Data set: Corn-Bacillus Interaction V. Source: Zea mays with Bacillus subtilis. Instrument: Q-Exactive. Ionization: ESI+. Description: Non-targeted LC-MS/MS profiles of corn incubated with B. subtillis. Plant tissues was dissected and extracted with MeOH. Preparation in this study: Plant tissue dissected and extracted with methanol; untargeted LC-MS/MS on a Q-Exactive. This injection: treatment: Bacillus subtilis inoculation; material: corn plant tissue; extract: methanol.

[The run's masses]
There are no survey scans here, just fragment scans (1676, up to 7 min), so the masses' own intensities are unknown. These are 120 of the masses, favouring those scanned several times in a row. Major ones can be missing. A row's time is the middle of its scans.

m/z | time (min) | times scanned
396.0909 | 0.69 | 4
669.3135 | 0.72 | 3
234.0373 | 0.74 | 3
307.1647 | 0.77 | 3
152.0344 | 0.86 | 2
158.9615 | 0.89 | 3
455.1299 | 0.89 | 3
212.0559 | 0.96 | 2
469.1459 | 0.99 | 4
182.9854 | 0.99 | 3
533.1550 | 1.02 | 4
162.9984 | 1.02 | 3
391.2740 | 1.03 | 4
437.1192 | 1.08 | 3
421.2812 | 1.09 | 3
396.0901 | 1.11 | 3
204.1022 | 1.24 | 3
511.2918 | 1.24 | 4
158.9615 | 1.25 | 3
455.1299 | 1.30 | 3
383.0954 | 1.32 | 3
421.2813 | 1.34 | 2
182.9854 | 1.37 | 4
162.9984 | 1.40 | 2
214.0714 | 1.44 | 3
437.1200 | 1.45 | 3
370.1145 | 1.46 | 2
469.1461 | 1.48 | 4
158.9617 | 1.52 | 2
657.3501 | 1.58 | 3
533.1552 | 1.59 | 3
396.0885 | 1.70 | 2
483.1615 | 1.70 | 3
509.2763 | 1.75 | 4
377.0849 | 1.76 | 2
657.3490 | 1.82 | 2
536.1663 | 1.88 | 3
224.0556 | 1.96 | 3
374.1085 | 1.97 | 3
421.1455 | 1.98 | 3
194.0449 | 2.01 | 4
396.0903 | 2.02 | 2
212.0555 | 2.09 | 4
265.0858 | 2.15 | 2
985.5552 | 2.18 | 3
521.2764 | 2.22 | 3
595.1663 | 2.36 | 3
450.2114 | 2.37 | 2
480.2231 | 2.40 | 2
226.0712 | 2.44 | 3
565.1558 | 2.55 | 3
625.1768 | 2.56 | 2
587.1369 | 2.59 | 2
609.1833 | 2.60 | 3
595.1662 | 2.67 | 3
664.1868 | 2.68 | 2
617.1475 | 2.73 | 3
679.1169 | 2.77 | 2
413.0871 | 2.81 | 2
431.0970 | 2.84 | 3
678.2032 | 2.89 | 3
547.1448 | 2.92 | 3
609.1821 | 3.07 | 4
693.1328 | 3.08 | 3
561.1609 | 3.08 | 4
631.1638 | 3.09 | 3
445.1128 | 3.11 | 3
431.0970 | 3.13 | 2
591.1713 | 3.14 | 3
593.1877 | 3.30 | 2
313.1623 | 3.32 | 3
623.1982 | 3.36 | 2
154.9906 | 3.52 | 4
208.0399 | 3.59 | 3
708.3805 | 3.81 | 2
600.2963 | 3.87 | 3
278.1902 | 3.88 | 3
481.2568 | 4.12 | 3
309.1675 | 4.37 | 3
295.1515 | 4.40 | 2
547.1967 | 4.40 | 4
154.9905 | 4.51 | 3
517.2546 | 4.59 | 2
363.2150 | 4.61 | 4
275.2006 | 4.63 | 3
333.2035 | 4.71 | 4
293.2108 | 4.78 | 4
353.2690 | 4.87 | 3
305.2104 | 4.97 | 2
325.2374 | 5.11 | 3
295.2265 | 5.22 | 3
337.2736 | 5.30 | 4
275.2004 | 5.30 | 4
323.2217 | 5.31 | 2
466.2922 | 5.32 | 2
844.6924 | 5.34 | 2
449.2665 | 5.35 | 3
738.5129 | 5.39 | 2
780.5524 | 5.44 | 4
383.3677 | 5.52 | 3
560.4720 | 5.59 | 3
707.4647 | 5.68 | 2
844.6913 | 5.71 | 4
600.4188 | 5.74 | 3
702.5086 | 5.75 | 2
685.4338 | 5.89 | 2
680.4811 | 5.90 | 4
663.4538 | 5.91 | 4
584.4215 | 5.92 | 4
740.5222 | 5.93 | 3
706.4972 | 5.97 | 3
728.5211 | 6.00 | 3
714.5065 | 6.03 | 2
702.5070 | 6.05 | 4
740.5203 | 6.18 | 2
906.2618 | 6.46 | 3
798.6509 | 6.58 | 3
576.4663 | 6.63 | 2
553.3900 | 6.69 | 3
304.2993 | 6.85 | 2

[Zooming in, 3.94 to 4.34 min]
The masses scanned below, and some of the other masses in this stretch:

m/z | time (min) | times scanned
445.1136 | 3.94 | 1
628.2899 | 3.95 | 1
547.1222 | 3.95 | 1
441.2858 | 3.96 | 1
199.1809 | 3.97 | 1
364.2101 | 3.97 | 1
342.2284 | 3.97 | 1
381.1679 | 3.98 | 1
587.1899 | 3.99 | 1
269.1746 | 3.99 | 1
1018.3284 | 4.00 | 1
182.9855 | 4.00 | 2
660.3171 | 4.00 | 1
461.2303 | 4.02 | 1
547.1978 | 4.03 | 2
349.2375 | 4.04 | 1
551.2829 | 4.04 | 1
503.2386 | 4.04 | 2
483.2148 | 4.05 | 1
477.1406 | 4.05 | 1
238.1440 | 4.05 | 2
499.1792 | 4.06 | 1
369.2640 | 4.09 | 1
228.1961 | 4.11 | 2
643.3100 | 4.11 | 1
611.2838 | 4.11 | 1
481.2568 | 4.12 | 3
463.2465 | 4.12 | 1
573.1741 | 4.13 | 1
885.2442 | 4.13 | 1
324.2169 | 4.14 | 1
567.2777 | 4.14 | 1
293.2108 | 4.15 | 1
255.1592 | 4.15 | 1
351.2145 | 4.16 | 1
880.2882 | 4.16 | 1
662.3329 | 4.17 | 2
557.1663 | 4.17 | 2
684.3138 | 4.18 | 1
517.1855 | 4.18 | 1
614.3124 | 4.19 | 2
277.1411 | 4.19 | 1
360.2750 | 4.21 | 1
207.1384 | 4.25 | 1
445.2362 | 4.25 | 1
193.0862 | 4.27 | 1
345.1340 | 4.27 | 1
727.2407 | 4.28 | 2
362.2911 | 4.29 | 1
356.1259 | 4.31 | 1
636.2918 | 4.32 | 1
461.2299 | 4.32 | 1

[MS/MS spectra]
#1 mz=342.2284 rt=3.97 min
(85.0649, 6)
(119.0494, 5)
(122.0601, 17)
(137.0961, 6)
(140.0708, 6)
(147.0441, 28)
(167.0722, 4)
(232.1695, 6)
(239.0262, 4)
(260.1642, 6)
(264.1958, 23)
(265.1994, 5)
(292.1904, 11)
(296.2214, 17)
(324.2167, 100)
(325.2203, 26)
Formula C18H31NO5 ([M+H]+), rings plus double bonds: 4. No structure assigned.
Peak formulas, by exact mass: m/z 85.0649 C5H9O+ | m/z 119.0494 C8H7O+ | m/z 122.0601 C7H8NO+ | m/z 137.0961 C9H13O+ | m/z 140.0708 C7H10NO2+ | m/z 147.0441 C9H7O2+ | m/z 232.1695 C15H22NO+ | m/z 260.1642 C16H22NO2+ | m/z 264.1958 C16H26NO2+ (C2H6O3 lost) | m/z 292.1904 C17H26NO3+ | m/z 296.2214 C17H30NO3+ (CH2O2 lost) | m/z 324.2167 C18H30NO4+ (H2O lost)

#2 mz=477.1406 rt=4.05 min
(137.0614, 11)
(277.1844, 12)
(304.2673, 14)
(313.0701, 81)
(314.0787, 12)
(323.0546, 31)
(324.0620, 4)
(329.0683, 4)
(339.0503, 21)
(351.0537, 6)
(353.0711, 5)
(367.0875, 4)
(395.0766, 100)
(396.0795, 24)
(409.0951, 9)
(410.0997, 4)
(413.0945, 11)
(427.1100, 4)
Best ion formula, uncertain: C23H25O11+.
Peak formulas, by exact mass: m/z 313.0701 C17H13O6+ (C6H12O5 lost) | m/z 314.0787 C17H14O6+• | m/z 395.0766 C21H15O8+

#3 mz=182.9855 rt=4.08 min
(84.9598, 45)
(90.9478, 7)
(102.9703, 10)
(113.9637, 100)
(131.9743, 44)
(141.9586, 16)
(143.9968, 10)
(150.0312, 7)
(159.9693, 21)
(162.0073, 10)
Reads as inorganic or metal-containing ion.

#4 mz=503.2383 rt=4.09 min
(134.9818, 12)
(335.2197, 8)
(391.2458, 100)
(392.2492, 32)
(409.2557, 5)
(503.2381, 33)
Best ion formula, uncertain: C22H41NaO9P+.
Peak formulas, by exact mass: m/z 134.9818 CH5NaO4P+ | m/z 335.2197 C18H32NaO4+ (C4H9O5P lost) | m/z 391.2458 C21H36NaO5+ (CH5O4P lost) | m/z 409.2557 C21H38NaO6+ (CH3O3P lost) | m/z 503.2381 precursor

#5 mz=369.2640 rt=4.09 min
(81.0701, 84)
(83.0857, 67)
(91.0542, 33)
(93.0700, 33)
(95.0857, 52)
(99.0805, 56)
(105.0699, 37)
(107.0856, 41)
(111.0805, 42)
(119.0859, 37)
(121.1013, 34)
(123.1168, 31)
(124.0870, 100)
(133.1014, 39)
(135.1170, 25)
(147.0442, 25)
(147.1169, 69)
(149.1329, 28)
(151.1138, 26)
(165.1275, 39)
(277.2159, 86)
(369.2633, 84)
Best ion formula, uncertain: C21H37O5+.
Peak formulas, by exact mass: m/z 81.0701 C6H9+ | m/z 83.0857 C6H11+ | m/z 91.0542 C7H7+ | m/z 93.0700 C7H9+ | m/z 95.0857 C7H11+ | m/z 99.0805 C6H11O+ | m/z 105.0699 C8H9+ | m/z 107.0856 C8H11+ | m/z 111.0805 C7H11O+ | m/z 119.0859 C9H11+ | m/z 121.1013 C9H13+ | m/z 123.1168 C9H15+ | m/z 133.1014 C10H13+ | m/z 135.1170 C10H15+ | m/z 147.0442 C9H7O2+ | m/z 147.1169 C11H15+ | m/z 149.1329 C11H17+ | m/z 165.1275 C11H17O+ | m/z 277.2159 C18H29O2+ (C3H8O3 lost) | m/z 369.2633 precursor

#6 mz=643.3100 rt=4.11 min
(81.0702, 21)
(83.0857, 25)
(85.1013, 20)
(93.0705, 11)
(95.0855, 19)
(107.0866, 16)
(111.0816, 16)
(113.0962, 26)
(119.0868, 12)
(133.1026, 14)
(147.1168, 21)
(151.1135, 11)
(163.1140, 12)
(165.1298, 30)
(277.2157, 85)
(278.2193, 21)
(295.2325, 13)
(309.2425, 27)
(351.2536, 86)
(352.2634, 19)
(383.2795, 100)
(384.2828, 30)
Low-mass fragments fit 147.1168 C11H15+, 95.0855 C7H11+, 93.0705 C7H9+, 85.1013 C6H13+, 83.0857 C6H11+, 81.0702 C6H9+.

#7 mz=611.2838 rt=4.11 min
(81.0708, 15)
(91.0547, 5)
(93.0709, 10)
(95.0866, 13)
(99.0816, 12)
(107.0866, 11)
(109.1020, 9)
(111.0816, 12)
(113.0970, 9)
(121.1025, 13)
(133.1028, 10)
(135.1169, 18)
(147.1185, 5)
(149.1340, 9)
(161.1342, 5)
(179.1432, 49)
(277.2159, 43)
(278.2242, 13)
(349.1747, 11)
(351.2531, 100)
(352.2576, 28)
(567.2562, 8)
A weak lead: PI 18:2, C27H47O13P, [M+H]+. This scan alone may not settle the call.
Peak formulas, by exact mass: m/z 81.0708 C6H9+ | m/z 91.0547 C7H7+ | m/z 93.0709 C7H9+ | m/z 109.1020 C8H13+ | m/z 113.0970 C7H13O+ | m/z 135.1169 C10H15+ | m/z 179.1432 C12H19O+ | m/z 277.2159 C18H29O2+ | m/z 278.2242 C18H30O2+• | m/z 351.2531 C21H35O4+ | m/z 567.2562 C25H44O12P+ (C2H4O lost)

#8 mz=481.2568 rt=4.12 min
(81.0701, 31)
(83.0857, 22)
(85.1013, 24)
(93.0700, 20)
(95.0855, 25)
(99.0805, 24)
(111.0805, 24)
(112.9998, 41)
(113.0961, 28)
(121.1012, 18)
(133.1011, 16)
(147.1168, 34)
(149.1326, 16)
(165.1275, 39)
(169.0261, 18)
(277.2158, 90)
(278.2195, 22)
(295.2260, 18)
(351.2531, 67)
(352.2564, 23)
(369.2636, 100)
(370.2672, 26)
Low-mass fragments fit 149.1326 C11H17+, 147.1168 C11H15+, 133.1011 C10H13+, 121.1012 C9H13+, 95.0855 C7H11+, 93.0700 C7H9+, 85.1013 C6H13+, 83.0857 C6H11+, 81.0701 C6H9+.

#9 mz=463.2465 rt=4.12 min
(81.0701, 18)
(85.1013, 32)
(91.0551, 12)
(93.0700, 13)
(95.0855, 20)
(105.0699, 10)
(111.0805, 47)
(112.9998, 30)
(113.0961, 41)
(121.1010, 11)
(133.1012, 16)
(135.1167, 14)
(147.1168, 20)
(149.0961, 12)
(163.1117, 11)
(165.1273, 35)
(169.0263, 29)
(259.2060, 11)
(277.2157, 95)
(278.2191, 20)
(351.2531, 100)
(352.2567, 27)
Candidate ion formulas, none certain: C22H40O8P+, score 0.69. Top candidate: [M+H]+ of C22H39O8P. Under C22H40O8P+: fragments: 351.2531 C21H35O4+, 277.2157 C18H29O2+, 259.2060 C18H27O+, 169.0263 C4H10O5P+, 165.1273 C11H17O+, 163.1117 C11H15O+, 149.0961 C10H13O+, 147.1168 C11H15+, 135.1167 C10H15+, 133.1012 C10H13+, 121.1010 C9H13+, 113.0961 C7H13O+, 112.9998 CH6O4P+, 111.0805 C7H11O+, 105.0699 C8H9+, 95.0855 C7H11+, 93.0700 C7H9+, 91.0551 C7H7+, 85.1013 C6H13+, 81.0701 C6H9+.

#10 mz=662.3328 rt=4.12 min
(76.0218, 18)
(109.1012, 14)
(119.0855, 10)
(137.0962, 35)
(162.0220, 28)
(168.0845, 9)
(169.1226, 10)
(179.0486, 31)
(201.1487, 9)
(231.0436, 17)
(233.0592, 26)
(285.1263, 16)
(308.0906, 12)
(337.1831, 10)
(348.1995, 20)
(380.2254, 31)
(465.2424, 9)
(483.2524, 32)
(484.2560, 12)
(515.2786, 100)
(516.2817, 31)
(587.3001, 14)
Best ion formula, uncertain: C30H52N3O11S+.
Peak formulas, by exact mass: m/z 76.0218 C2H6NS+ | m/z 109.1012 C8H13+ | m/z 119.0855 C9H11+ | m/z 137.0962 C9H13O+ | m/z 162.0220 C5H8NO3S+ | m/z 168.0845 C9H14NS+ | m/z 169.1226 C10H17O2+ | m/z 201.1487 C11H21O3+ | m/z 337.1831 C19H29O3S+ | m/z 348.1995 C20H30NO2S+ | m/z 380.2254 C21H34NO3S+ | m/z 483.2524 C24H39N2O6S+ (C6H13NO5 lost) | m/z 515.2786 C25H43N2O7S+ (C5H9NO4 lost) | m/z 587.3001 C28H47N2O9S+ (C2H5NO2 lost)

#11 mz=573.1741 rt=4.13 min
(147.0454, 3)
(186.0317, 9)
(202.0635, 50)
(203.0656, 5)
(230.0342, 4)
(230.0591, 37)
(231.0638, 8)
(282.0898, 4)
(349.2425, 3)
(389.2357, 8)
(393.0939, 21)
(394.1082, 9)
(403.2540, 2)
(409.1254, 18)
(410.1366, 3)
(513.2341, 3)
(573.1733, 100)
C30H30NaO10+; most likely C30H30O10 as [M+Na]+. No structure assigned.
Peak formulas, by exact mass: m/z 186.0317 C11H6O3+• | m/z 202.0635 C12H10O3+• | m/z 393.0939 C20H18NaO7+ (C10H12O3 lost) | m/z 409.1254 C21H22NaO7+ (C9H8O3 lost) | m/z 573.1733 precursor

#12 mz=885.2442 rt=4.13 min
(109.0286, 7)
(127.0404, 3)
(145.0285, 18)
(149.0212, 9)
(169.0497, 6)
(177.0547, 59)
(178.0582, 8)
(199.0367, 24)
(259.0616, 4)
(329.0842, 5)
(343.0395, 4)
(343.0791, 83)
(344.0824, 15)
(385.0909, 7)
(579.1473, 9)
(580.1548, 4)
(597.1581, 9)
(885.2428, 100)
Tentatively COc1cc(C=CC(=O)OCC2OC(COC(C)=O)(OC3OC(COC(C)=O)C(O)C(OC(C)=O)C3OC(C)=O)C(OC(=O)C=Cc3ccc(O)c(OC)c3)C2O)ccc1O or a related isomer (C40H46O21, [M+Na]+). Class: Carboxylic acids and derivatives.
Peak formulas, by exact mass: m/z 109.0286 C6H5O2+ | m/z 145.0285 C9H5O2+ | m/z 149.0212 C6H6NaO3+ | m/z 169.0497 C8H9O4+ | m/z 177.0547 C10H9O3+ | m/z 199.0367 C10H8NaO3+ | m/z 259.0616 C14H11O5+ | m/z 329.0842 C12H18NaO9+ | m/z 343.0791 C16H16NaO7+ | m/z 885.2428 precursor

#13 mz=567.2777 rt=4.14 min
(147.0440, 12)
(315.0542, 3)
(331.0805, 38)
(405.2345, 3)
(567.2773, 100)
Composition C27H44NaO11+; not identified further. Another ion of the same compound would help confirm this.

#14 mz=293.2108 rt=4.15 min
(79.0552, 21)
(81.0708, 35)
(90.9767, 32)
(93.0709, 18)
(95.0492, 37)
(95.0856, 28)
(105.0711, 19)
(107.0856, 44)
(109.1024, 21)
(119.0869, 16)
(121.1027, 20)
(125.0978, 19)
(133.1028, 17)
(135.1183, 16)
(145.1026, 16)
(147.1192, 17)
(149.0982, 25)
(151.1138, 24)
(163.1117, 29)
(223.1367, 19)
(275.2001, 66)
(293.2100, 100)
Composition C18H29O3+; not identified further. This scan alone may not settle the call.

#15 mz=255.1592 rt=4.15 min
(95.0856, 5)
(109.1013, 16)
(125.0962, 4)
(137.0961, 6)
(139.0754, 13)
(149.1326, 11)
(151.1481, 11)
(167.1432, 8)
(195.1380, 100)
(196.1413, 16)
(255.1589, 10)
C14H23O4+; most likely C14H22O4 as [M+H]+. No structure assigned.
Peak formulas, by exact mass: m/z 95.0856 C7H11+ (C7H12O4 lost) | m/z 109.1013 C8H13+ (C6H10O4 lost) | m/z 125.0962 C8H13O+ (C6H10O3 lost) | m/z 137.0961 C9H13O+ (C5H10O3 lost) | m/z 139.0754 C8H11O2+ (C6H12O2 lost) | m/z 149.1326 C11H17+ (C3H6O4 lost) | m/z 151.1481 C11H19+ (C3H4O4 lost) | m/z 167.1432 C11H19O+ (C3H4O3 lost) | m/z 195.1380 C12H19O2+ (C2H4O2 lost) | m/z 255.1589 precursor

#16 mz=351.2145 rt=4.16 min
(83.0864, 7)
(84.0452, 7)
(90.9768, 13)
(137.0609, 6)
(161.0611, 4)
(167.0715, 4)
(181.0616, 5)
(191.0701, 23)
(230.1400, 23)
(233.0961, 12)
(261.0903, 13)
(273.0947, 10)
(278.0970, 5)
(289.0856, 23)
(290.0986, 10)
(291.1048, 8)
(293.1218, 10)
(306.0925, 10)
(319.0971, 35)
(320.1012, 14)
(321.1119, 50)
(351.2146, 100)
Best ion formula, uncertain: C20H31O5+. This scan alone may not settle the call. Much of the strong signal is not assigned to this ion.

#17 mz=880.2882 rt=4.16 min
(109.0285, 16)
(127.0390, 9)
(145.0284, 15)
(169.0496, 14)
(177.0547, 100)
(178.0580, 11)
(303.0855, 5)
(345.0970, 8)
Appears at about the same time as scan 12, and the two masses fit one molecule, C40H46O21, as [M+Na]+ there and [M+NH4]+ here. Tentatively COc1cc(C=CC(=O)OCC2OC(COC(C)=O)(OC3OC(COC(C)=O)C(O)C(OC(C)=O)C3OC(C)=O)C(OC(=O)C=Cc3ccc(O)c(OC)c3)C2O)ccc1O or a related isomer (C40H46O21, [M+NH4]+). Class: Carboxylic acids and derivatives.
Peak formulas, by exact mass: m/z 109.0285 C6H5O2+ | m/z 127.0390 C6H7O3+ | m/z 145.0284 C9H5O2+ | m/z 169.0496 C8H9O4+ | m/z 177.0547 C10H9O3+ | m/z 303.0855 C16H15O6+ | m/z 345.0970 C18H17O7+

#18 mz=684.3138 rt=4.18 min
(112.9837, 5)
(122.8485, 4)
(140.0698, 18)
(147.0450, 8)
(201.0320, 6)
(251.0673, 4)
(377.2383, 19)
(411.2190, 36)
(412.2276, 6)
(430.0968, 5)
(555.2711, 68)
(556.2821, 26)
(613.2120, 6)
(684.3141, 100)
Best ion formula, uncertain: C30H51N3NaO11S+. Another ion of the same compound would help confirm this.
Peak formulas, by exact mass: m/z 112.9837 C2H2NaO4+ | m/z 140.0698 C7H10NO2+ | m/z 147.0450 C9H7O2+ | m/z 377.2383 C22H35NO2S+• | m/z 555.2711 C25H44N2NaO8S+ (C5H7NO3 lost) | m/z 684.3141 precursor

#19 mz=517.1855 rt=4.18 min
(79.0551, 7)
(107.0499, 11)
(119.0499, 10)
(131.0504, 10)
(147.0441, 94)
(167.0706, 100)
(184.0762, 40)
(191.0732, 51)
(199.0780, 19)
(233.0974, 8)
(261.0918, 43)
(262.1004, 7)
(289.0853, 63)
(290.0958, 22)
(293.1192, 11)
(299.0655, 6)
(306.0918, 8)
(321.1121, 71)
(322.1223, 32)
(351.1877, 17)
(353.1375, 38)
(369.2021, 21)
Low-mass fragments fit 107.0499 C7H7O+, 79.0551 C6H7+.

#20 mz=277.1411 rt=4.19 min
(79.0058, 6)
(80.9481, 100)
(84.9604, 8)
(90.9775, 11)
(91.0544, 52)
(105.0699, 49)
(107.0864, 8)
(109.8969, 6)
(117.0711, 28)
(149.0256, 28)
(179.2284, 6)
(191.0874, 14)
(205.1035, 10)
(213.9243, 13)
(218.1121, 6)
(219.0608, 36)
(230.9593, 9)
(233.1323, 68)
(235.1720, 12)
Appears at about the same time as scan 15, and together they fit one molecule, C14H22O4, as [M+H]+ there and [M+Na]+ here. From this scan alone: Low-mass fragments fit 107.0864 C8H11+, 105.0699 C8H9+, 91.0544 C7H7+. Possible markers: 91.0544 (benzyl or tropylium).

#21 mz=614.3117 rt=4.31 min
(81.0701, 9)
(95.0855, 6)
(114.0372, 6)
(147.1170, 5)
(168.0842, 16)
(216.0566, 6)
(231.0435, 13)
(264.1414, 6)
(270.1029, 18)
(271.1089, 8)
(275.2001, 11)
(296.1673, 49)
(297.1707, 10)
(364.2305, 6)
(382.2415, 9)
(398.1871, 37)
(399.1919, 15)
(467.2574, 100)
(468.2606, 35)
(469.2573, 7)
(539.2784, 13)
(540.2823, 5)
C29H48N3O9S+; most likely C29H47N3O9S as [M+H]+. No structure assigned. Class: Carboxylic acids and derivatives. Another ion of the same compound would help confirm this.
Peak formulas, by exact mass: m/z 81.0701 C6H9+ | m/z 95.0855 C7H11+ | m/z 114.0372 C5H8NS+ | m/z 147.1170 C11H15+ | m/z 168.0842 C9H14NS+ | m/z 264.1414 C15H22NOS+ | m/z 270.1029 C18H12N3+ | m/z 275.2001 C18H27O2+ | m/z 296.1673 C16H26NO2S+ | m/z 364.2305 C21H34NO2S+ | m/z 382.2415 C21H36NO3S+ | m/z 398.1871 C19H30N2O5S+• | m/z 467.2574 C24H39N2O5S+ (C5H9NO4 lost) | m/z 539.2784 C27H43N2O7S+ (C2H5NO2 lost)

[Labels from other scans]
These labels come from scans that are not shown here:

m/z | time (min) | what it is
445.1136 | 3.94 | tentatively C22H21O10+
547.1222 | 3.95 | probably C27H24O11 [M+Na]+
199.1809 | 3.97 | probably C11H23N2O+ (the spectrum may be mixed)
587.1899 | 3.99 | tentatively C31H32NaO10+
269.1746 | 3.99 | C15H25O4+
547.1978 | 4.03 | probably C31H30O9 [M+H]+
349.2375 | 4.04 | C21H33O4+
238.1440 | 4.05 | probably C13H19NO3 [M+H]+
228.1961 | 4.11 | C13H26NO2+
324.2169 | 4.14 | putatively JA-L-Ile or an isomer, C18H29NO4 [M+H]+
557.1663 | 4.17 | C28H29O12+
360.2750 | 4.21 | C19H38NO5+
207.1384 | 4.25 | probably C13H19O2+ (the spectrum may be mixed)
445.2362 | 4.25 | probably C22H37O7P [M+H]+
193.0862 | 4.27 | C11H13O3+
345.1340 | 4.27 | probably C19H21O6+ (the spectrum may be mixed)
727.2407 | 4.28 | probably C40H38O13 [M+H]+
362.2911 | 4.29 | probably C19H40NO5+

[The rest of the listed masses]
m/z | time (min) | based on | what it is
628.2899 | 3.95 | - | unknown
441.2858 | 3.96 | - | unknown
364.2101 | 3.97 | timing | probably [M+Na]+ of the molecule that gives 342.2284 (C18H31NO5)
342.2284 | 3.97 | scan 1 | probably C18H31NO5 [M+H]+
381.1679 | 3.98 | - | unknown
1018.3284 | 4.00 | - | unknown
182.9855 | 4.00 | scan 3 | probably an inorganic or metal-containing ion
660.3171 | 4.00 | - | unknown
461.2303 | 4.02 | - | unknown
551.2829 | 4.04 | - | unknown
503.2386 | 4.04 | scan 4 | tentatively C22H41NaO9P+
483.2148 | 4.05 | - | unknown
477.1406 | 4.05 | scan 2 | tentatively C23H25O11+
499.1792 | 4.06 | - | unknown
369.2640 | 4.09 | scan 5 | tentatively C21H37O5+
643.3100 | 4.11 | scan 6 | unknown
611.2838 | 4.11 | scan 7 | tentatively PI 18:2, C27H47O13P [M+H]+
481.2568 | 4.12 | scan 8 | unknown
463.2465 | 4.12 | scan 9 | unknown
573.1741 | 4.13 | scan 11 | probably C30H30O10 [M+Na]+
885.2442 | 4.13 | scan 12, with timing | probably [M+Na]+ of the molecule that gives 880.2882 (C40H46O21)
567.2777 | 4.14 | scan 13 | probably C27H44NaO11+
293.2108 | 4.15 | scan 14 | probably C18H29O3+
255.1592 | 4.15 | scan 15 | probably C14H22O4 [M+H]+
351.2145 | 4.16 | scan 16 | tentatively C20H31O5+ (the spectrum may be mixed)
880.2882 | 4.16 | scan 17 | tentatively COc1cc(C=CC(=O)OCC2OC(COC(C)=O)(OC3OC(COC(C)=O)C(O)C(OC(C)=O)C3OC(C)=O)C(OC(=O)C=Cc3ccc(O)c(OC)c3)C2O)ccc1O or an isomer, C40H46O21 [M+NH4]+
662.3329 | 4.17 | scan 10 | tentatively C30H52N3O11S+
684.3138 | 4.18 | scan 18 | tentatively C30H51N3NaO11S+
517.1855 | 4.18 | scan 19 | unknown
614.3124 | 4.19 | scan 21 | probably C29H47N3O9S [M+H]+
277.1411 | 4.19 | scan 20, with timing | probably [M+Na]+ of the molecule that gives 255.1592 (C14H22O4)
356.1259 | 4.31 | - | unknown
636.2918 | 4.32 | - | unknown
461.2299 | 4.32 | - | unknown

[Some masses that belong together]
- At 3.97 min, 2 masses probably come from one molecule, C18H31NO5: 342.2284 [M+H]+ and 364.2101 [M+Na]+.
- At 4.15 min, 2 masses probably come from one molecule, C14H22O4: 255.1592 [M+H]+ and 277.1411 [M+Na]+.
- At 4.16 min, 2 masses probably come from one molecule, tentatively COc1cc(C=CC(=O)OCC2OC(COC(C)=O)(OC3OC(COC(C)=O)C(O)C(OC(C)=O)C3OC(C)=O)C(OC(=O)C=Cc3ccc(O)c(OC)c3)C2O)ccc1O or an isomer (C40H46O21): 880.2882 [M+NH4]+ and 885.2442 [M+Na]+.